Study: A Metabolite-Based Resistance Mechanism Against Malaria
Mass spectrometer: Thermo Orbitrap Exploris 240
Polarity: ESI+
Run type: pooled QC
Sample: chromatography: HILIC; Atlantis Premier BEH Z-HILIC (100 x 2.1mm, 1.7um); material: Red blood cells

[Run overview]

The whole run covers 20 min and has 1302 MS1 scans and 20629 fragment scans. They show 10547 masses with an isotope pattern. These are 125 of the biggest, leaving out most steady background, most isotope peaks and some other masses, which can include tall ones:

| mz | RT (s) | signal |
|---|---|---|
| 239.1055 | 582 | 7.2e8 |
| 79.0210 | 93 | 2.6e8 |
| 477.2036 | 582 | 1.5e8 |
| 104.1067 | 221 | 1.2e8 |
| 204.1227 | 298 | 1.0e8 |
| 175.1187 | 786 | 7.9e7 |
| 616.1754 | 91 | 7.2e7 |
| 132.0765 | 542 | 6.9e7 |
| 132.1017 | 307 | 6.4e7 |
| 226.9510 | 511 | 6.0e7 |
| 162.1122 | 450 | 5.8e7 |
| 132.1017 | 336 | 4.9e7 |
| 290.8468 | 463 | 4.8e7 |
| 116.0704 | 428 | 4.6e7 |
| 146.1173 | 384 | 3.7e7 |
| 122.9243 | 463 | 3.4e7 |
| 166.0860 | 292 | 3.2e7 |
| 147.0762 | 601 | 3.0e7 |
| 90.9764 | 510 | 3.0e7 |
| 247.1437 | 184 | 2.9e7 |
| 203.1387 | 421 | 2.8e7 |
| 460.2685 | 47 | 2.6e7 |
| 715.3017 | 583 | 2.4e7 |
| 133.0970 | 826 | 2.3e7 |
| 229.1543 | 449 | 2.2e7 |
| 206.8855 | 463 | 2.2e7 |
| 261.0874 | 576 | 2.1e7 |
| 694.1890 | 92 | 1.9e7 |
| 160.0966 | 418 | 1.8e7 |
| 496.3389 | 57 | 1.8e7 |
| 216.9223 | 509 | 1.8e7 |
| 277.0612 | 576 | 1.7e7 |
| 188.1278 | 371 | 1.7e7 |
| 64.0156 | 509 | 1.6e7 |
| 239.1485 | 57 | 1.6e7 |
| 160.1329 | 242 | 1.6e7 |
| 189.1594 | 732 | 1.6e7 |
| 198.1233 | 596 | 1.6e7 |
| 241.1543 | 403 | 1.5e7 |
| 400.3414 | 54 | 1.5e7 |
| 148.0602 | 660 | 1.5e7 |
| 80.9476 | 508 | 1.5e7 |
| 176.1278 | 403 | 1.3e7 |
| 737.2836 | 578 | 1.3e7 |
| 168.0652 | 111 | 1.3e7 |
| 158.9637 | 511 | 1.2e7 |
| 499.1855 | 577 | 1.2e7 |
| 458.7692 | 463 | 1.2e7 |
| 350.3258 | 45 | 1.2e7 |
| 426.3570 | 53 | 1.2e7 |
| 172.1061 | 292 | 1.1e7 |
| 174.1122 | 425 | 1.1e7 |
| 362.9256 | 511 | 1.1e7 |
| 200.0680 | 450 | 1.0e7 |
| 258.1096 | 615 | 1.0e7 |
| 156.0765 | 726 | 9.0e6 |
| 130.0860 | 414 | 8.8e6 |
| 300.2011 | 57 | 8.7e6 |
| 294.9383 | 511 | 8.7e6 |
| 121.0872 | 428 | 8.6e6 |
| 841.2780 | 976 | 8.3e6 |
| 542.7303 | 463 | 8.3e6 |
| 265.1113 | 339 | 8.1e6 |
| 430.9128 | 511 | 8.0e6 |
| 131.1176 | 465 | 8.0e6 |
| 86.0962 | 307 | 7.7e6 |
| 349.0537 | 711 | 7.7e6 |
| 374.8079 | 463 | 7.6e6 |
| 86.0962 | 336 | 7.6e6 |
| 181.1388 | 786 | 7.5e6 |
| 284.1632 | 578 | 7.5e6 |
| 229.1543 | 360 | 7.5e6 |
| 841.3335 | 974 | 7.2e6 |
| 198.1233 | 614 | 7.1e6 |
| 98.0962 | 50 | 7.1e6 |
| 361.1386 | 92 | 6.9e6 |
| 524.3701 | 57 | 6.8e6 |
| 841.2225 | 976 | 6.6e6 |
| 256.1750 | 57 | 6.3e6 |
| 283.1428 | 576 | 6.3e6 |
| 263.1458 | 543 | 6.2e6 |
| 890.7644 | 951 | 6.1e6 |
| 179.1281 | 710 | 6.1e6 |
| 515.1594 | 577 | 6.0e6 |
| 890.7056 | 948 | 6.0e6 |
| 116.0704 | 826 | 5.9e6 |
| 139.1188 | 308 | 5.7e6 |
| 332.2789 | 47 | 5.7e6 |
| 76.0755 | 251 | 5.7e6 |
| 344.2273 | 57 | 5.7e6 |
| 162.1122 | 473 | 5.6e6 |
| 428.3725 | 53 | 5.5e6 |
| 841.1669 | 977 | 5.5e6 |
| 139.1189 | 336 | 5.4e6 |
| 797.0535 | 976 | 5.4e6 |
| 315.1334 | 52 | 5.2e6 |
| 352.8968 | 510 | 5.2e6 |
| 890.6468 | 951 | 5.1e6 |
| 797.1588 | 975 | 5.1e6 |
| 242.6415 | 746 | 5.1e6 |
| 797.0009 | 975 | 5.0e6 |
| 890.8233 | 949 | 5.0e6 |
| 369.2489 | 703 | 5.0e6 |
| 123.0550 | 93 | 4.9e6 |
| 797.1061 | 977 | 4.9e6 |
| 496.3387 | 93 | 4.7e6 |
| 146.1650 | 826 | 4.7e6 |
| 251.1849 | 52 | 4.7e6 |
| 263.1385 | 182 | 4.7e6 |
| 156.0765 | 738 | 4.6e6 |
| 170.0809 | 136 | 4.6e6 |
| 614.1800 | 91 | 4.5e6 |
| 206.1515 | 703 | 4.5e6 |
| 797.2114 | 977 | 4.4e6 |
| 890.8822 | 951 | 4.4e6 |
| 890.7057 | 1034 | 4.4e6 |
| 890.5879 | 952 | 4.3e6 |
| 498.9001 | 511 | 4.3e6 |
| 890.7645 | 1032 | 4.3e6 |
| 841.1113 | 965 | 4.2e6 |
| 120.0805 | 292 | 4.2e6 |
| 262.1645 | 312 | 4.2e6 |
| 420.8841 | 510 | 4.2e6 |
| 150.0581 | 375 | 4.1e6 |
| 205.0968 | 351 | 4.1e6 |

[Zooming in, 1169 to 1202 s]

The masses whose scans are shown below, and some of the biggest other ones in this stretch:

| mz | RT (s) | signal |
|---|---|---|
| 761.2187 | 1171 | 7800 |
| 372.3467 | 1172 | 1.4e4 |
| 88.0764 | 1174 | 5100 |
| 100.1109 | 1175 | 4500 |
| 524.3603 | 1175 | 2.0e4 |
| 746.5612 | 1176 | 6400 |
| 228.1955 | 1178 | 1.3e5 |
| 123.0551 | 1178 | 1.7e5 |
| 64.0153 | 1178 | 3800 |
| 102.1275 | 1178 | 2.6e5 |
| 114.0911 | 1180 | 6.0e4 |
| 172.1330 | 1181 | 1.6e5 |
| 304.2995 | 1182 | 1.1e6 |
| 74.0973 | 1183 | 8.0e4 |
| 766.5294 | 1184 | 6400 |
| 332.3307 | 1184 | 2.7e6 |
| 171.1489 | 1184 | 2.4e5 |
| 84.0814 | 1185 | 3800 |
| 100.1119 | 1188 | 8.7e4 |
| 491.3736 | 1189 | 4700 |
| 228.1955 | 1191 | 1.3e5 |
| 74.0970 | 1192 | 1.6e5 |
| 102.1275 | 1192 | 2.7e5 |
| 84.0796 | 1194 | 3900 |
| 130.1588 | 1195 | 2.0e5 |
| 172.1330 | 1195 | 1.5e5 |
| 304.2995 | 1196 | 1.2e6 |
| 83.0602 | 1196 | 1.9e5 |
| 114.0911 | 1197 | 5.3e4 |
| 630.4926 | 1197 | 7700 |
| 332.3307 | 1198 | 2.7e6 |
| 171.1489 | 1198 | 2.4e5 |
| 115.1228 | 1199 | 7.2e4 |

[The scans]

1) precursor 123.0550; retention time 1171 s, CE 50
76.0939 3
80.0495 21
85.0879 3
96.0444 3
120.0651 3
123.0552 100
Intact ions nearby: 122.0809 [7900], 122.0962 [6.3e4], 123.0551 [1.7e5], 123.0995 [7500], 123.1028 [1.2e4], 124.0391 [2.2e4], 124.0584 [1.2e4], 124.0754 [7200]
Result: Ion C6H7N2O+, likely [M+H]+ of C6H6N2O; structure open.
Assigned peaks:
- 80.0495 = C5H6N+ (loss of HNCO)
- 96.0444 = C5H6NO+ (loss of HCN)
- 123.0552 = C6H7N2O+ (precursor)

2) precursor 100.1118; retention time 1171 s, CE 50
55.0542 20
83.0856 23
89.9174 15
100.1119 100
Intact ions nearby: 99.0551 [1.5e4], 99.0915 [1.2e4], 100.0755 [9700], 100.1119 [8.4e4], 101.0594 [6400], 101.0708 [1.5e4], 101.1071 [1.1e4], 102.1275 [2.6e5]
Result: Ion formula C6H14N+; adduct and structure open.
Assigned peaks:
- 55.0542 = C4H7+ (loss of C2H7N)
- 83.0856 = C6H11+ (loss of NH3)
- 100.1119 = C6H14N+ (precursor)

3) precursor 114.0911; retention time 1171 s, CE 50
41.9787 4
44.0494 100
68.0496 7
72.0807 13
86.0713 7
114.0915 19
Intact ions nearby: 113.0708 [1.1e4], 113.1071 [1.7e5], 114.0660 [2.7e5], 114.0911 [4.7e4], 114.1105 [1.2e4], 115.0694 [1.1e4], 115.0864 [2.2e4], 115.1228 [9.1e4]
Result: Ion formula C6H12NO+; adduct and structure open.
Assigned peaks:
- 44.0494 = C2H6N+ (loss of C4H6O)
- 68.0496 = C4H6N+ (loss of C2H6O)
- 72.0807 = C4H10N+ (loss of C2H2O)
- 114.0915 = C6H12NO+ (precursor)

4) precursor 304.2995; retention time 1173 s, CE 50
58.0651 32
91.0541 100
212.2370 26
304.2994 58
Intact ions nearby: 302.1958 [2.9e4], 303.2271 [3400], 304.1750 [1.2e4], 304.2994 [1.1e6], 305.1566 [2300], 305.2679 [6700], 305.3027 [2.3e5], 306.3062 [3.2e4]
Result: Benzododecinium, CCCCCCCCCCCC[N+](C)(C)Cc1ccccc1 or a close isomer (C21H38N, [M]+).
Assigned peaks:
- 58.0651 = C3H8N+
- 91.0541 = C7H7+
- 212.2370 = C14H30N+ (loss of C7H8)
- 304.2994 = C21H38N+ (precursor)

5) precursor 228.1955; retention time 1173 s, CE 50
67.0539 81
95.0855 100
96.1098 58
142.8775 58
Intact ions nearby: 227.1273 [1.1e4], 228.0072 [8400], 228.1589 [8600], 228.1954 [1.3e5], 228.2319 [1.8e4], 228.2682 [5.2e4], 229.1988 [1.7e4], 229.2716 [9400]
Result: Ion formula C13H26NO2+; adduct and structure open.
Assigned peaks:
- 67.0539 = C5H7+
- 95.0855 = C7H11+

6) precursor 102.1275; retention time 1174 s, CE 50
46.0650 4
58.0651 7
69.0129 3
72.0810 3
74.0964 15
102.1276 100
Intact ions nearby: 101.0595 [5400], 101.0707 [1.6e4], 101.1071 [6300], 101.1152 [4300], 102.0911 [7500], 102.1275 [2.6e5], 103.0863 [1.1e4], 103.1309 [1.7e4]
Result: Ion formula C6H16N+; adduct and structure open.
Assigned peaks:
- 46.0650 = C2H8N+ (loss of C4H8)
- 58.0651 = C3H8N+ (loss of C3H8)
- 72.0810 = C4H10N+ (loss of C2H6)
- 74.0964 = C4H12N+ (loss of C2H4)
- 102.1276 = C6H16N+ (precursor)

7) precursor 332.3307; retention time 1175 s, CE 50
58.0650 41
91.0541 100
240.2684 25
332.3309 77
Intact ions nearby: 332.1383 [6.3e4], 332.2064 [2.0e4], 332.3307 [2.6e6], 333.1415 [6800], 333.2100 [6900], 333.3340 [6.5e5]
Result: Benzyl-dimethyl-tetradecylammonium, CCCCCCCCCCCCCC[N+](C)(C)Cc1ccccc1 or a close isomer (C23H42N, [M]+).
Assigned peaks:
- 58.0650 = C3H8N+
- 91.0541 = C7H7+
- 240.2684 = C16H34N+ (loss of C7H8)
- 332.3309 = C23H42N+ (precursor)

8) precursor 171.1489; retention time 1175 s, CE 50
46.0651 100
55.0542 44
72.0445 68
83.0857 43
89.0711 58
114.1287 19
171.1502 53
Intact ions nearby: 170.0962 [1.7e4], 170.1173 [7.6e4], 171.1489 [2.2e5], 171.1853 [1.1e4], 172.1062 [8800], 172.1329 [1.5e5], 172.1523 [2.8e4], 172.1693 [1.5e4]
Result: 3-Cyclohexyl-1,1-dimethylurea, CN(C)C(=O)NC1CCCCC1; C9H18N2O, [M+H]+. No standard was run. Class: Organic carbonic acids and derivatives.
Assigned peaks:
- 46.0651 = C2H8N+
- 55.0542 = C4H7+
- 72.0445 = C3H6NO+ (loss of C6H13N)
- 83.0857 = C6H11+ (loss of C3H8N2O)
- 89.0711 = C3H9N2O+ (loss of C6H10)
- 171.1502 = C9H19N2O+ (precursor)
Possible structures for C9H18N2O [M+H]+ (probability):
- 3-Cyclohexyl-1,1-dimethylurea, CN(C)C(=O)NC1CCCCC1 (0.92)
- other (0.08)

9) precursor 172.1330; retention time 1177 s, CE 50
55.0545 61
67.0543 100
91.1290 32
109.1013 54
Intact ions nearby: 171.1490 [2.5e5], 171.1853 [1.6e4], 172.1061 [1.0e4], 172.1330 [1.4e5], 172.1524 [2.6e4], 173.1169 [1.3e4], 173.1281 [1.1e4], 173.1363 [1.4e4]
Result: Ion formula C9H18NO2+; adduct and structure open.
Assigned peaks:
- 55.0545 = C4H7+
- 67.0543 = C5H7+
- 109.1013 = C8H13+ (loss of CH5NO2)

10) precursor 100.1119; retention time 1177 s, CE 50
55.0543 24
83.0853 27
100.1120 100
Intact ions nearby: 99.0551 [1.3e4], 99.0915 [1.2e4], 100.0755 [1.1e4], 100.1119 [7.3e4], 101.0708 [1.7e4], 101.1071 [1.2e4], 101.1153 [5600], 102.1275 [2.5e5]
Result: Ion formula C6H14N+; adduct and structure open.
Assigned peaks:
- 55.0543 = C4H7+ (loss of C2H7N)
- 83.0853 = C6H11+ (loss of NH3)
- 100.1120 = C6H14N+ (precursor)

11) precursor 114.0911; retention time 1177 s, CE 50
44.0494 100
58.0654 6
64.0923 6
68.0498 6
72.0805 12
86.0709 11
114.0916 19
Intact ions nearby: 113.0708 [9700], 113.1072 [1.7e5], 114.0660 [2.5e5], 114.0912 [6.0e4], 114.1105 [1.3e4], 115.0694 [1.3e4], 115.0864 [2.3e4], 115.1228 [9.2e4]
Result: Ion formula C6H12NO+; adduct and structure open.
Assigned peaks:
- 44.0494 = C2H6N+ (loss of C4H6O)
- 58.0654 = C3H8N+ (loss of C3H4O)
- 68.0498 = C4H6N+ (loss of C2H6O)
- 72.0805 = C4H10N+ (loss of C2H2O)
- 114.0916 = C6H12NO+ (precursor)

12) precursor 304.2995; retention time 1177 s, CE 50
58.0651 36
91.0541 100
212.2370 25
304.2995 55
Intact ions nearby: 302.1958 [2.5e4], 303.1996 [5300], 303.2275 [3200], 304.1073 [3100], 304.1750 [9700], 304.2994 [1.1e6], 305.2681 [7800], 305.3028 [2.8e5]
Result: Benzododecinium, CCCCCCCCCCCC[N+](C)(C)Cc1ccccc1 or a close isomer (C21H38N, [M]+).
Assigned peaks:
- 58.0651 = C3H8N+
- 91.0541 = C7H7+
- 212.2370 = C14H30N+ (loss of C7H8)
- 304.2995 = C21H38N+ (precursor)

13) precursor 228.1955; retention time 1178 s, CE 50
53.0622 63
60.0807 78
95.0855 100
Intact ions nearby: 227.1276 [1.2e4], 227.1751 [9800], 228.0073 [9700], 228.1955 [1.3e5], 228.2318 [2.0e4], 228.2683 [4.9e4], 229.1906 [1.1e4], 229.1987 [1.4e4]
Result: Ion formula C13H26NO2+; adduct and structure open.
Assigned peaks:
- 60.0807 = C3H10N+
- 95.0855 = C7H11+

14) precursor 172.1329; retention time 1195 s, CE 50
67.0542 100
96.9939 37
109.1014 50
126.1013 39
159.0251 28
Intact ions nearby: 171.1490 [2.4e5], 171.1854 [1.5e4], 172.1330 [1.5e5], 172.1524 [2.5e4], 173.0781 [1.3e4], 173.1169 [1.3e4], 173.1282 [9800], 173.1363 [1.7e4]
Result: Ion formula C9H18NO2+; adduct and structure open.
Assigned peaks:
- 67.0542 = C5H7+
- 109.1014 = C8H13+ (loss of CH5NO2)

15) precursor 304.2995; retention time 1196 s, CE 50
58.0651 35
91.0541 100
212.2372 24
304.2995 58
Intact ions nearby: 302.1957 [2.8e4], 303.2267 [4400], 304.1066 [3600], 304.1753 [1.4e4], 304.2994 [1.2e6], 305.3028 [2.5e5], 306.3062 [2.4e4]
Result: Benzododecinium, CCCCCCCCCCCC[N+](C)(C)Cc1ccccc1 or a close isomer (C21H38N, [M]+). Class: Benzene and substituted derivatives.
Assigned peaks:
- 58.0651 = C3H8N+
- 91.0541 = C7H7+
- 212.2372 = C14H30N+ (loss of C7H8)
- 304.2995 = C21H38N+ (precursor)

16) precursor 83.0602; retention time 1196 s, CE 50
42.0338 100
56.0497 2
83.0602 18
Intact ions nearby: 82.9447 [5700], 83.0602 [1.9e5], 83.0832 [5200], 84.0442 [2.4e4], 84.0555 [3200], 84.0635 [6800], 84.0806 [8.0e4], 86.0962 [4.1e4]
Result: Ion formula C4H7N2+; adduct and structure open. May be an in-source fragment.
Assigned peaks:
- 42.0338 = C2H4N+ (loss of C2H3N)
- 83.0602 = C4H7N2+ (precursor)

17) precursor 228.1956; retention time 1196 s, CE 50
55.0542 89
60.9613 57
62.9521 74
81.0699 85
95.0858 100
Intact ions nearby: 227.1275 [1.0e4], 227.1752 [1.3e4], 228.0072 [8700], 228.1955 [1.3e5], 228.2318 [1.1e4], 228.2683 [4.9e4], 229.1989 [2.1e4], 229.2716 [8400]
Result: Ion formula C13H26NO2+; adduct and structure open.
Assigned peaks:
- 55.0542 = C4H7+
- 81.0699 = C6H9+
- 95.0858 = C7H11+
Possible structures for C13H22O2 [M+NH4]+ (probability):
- Neryl propionate, CCC(=O)OCC=C(C)CCC=C(C)C (0.34)
- other (0.66)

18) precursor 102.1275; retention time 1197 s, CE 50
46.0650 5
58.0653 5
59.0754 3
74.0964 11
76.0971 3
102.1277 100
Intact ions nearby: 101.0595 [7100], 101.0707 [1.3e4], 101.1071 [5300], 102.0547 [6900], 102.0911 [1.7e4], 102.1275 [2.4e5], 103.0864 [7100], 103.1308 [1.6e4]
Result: Ion formula C6H16N+; adduct and structure open.
Assigned peaks:
- 46.0650 = C2H8N+ (loss of C4H8)
- 58.0653 = C3H8N+ (loss of C3H8)
- 74.0964 = C4H12N+ (loss of C2H4)
- 102.1277 = C6H16N+ (precursor)

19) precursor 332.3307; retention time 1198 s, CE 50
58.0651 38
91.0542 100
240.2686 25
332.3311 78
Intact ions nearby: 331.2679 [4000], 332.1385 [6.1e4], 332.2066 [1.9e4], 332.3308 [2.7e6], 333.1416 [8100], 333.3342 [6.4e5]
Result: Benzyl-dimethyl-tetradecylammonium, CCCCCCCCCCCCCC[N+](C)(C)Cc1ccccc1 or a close isomer (C23H42N, [M]+).
Assigned peaks:
- 58.0651 = C3H8N+
- 91.0542 = C7H7+
- 240.2686 = C16H34N+ (loss of C7H8)
- 332.3311 = C23H42N+ (precursor)

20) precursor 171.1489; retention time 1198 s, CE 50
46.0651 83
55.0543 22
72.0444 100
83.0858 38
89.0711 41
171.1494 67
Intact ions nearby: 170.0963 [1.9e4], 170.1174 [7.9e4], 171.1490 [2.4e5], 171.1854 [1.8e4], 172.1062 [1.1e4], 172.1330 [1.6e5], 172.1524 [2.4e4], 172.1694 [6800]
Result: 3-Cyclohexyl-1,1-dimethylurea, CN(C)C(=O)NC1CCCCC1; C9H18N2O, [M+H]+. No standard was run.
Assigned peaks:
- 46.0651 = C2H8N+
- 55.0543 = C4H7+
- 72.0444 = C3H6NO+ (loss of C6H13N)
- 83.0858 = C6H11+ (loss of C3H8N2O)
- 89.0711 = C3H9N2O+ (loss of C6H10)
- 171.1494 = C9H19N2O+ (precursor)
Possible structures for C9H18N2O [M+H]+ (probability):
- 3-Cyclohexyl-1,1-dimethylurea, CN(C)C(=O)NC1CCCCC1 (0.92)
- other (0.08)

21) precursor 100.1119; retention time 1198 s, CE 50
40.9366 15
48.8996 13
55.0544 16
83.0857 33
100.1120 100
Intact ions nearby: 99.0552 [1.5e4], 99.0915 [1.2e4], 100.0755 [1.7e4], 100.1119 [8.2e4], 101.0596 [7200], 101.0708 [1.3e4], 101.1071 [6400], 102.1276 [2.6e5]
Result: Ion formula C6H14N+; adduct and structure open. Class: Organonitrogen compounds.
Assigned peaks:
- 55.0544 = C4H7+ (loss of C2H7N)
- 83.0857 = C6H11+ (loss of NH3)
- 100.1120 = C6H14N+ (precursor)

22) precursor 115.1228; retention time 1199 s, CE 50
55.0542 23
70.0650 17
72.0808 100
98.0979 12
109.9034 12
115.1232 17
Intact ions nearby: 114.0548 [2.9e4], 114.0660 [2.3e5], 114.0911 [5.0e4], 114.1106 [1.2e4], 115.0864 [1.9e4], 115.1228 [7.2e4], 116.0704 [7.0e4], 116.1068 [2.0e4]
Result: Ion C6H15N2+, likely [M+H]+ of C6H14N2; structure open.
Assigned peaks:
- 55.0542 = C4H7+ (loss of C2H8N2)
- 70.0650 = C4H8N+ (loss of C2H7N)
- 72.0808 = C4H10N+ (loss of C2H5N)
- 115.1232 = C6H15N2+ (precursor)
Possible structures for C6H14N2 [M+H]+ (probability):
- 2,4,5-trimethylimidazolidine, CC1NC(C)C(C)N1 (0.05)
- 2-methyl-1,3-diazepane, CC1NCCCCN1 (0.04)
- N'-ethenylbutane-1,4-diamine, C=CNCCCCN (0.04)
- 2-(aziridin-1-yl)-2-methylpropan-1-amine, CC(C)(CN)N1CC1 (0.03)
- other (0.84)

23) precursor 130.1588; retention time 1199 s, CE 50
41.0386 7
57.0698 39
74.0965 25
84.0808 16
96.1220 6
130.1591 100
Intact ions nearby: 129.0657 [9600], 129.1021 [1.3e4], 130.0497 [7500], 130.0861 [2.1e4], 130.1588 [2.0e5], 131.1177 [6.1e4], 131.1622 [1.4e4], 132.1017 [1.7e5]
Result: Ion formula C8H20N+; adduct and structure open.
Assigned peaks:
- 41.0386 = C3H5+
- 57.0698 = C4H9+ (loss of C4H11N)
- 74.0965 = C4H12N+ (loss of C4H8)
- 130.1591 = C8H20N+ (precursor)

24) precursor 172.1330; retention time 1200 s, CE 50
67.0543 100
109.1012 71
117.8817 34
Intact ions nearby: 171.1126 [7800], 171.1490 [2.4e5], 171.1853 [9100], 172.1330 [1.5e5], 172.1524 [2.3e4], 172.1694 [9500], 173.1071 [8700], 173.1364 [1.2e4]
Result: Ion formula C9H18NO2+; adduct and structure open.
Assigned peaks:
- 67.0543 = C5H7+
- 109.1012 = C8H13+ (loss of CH5NO2)

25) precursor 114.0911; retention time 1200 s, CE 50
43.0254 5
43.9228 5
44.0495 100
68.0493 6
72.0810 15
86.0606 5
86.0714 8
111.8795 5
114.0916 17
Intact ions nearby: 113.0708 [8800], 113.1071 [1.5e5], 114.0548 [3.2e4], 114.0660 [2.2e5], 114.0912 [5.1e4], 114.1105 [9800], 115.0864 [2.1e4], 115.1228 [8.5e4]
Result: Ion formula C6H12NO+; adduct and structure open.
Assigned peaks:
- 44.0495 = C2H6N+ (loss of C4H6O)
- 68.0493 = C4H6N+ (loss of C2H6O)
- 72.0810 = C4H10N+ (loss of C2H2O)
- 86.0606 = C4H8NO+ (loss of C2H4)
- 114.0916 = C6H12NO+ (precursor)

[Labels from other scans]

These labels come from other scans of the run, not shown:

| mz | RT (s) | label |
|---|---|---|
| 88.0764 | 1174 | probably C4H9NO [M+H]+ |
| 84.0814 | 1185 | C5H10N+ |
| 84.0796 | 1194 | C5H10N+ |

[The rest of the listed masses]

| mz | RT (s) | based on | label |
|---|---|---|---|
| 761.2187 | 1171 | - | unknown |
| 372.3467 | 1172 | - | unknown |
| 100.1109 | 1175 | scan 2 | C6H14N+ |
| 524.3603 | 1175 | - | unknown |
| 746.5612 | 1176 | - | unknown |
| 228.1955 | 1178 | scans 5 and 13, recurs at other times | C13H26NO2+ (perhaps background, or a peak's tail) |
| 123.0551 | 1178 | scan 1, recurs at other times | probably C6H6N2O [M+H]+ (perhaps background, or a peak's tail) |
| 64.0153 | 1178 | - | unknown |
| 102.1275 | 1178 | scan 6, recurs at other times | C6H16N+ (perhaps background, or a peak's tail) |
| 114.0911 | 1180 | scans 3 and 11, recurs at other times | C6H12NO+ (perhaps background, or a peak's tail) |
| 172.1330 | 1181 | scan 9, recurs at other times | C9H18NO2+ (perhaps background, or a peak's tail) |
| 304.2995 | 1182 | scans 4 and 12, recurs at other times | Benzododecinium or an isomer, C21H38N [M]+, usually a lab contaminant (perhaps background, or a peak's tail) |
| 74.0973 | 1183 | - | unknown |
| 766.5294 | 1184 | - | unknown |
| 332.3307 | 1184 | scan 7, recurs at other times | Benzyl-dimethyl-tetradecylammonium or an isomer, C23H42N [M]+, usually a lab contaminant (perhaps background, or a peak's tail) |
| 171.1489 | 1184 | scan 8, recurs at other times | 3-Cyclohexyl-1,1-dimethylurea, C9H18N2O [M+H]+ (perhaps background, or a peak's tail) |
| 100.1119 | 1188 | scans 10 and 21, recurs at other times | C6H14N+ (perhaps background, or a peak's tail) |
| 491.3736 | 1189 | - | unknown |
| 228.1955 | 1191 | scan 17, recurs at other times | C13H26NO2+ (perhaps background, or a peak's tail) |
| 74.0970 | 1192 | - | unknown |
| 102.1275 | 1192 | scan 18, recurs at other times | C6H16N+ (perhaps background, or a peak's tail) |
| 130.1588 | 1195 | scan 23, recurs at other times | C8H20N+ (perhaps background, or a peak's tail) |
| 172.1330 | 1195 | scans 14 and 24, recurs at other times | C9H18NO2+ (perhaps background, or a peak's tail) |
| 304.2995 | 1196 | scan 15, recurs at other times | Benzododecinium or an isomer, C21H38N [M]+, usually a lab contaminant (perhaps background, or a peak's tail) |
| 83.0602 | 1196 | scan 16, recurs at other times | C4H7N2+ (perhaps background, or a peak's tail) |
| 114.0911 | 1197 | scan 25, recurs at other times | C6H12NO+ (perhaps background, or a peak's tail) |
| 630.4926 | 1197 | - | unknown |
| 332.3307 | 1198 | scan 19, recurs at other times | Benzyl-dimethyl-tetradecylammonium or an isomer, C23H42N [M]+, usually a lab contaminant (perhaps background, or a peak's tail) |
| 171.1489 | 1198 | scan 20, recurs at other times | 3-Cyclohexyl-1,1-dimethylurea, C9H18N2O [M+H]+ (perhaps background, or a peak's tail) |
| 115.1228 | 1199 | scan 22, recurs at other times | probably C6H14N2 [M+H]+ (perhaps background, or a peak's tail) |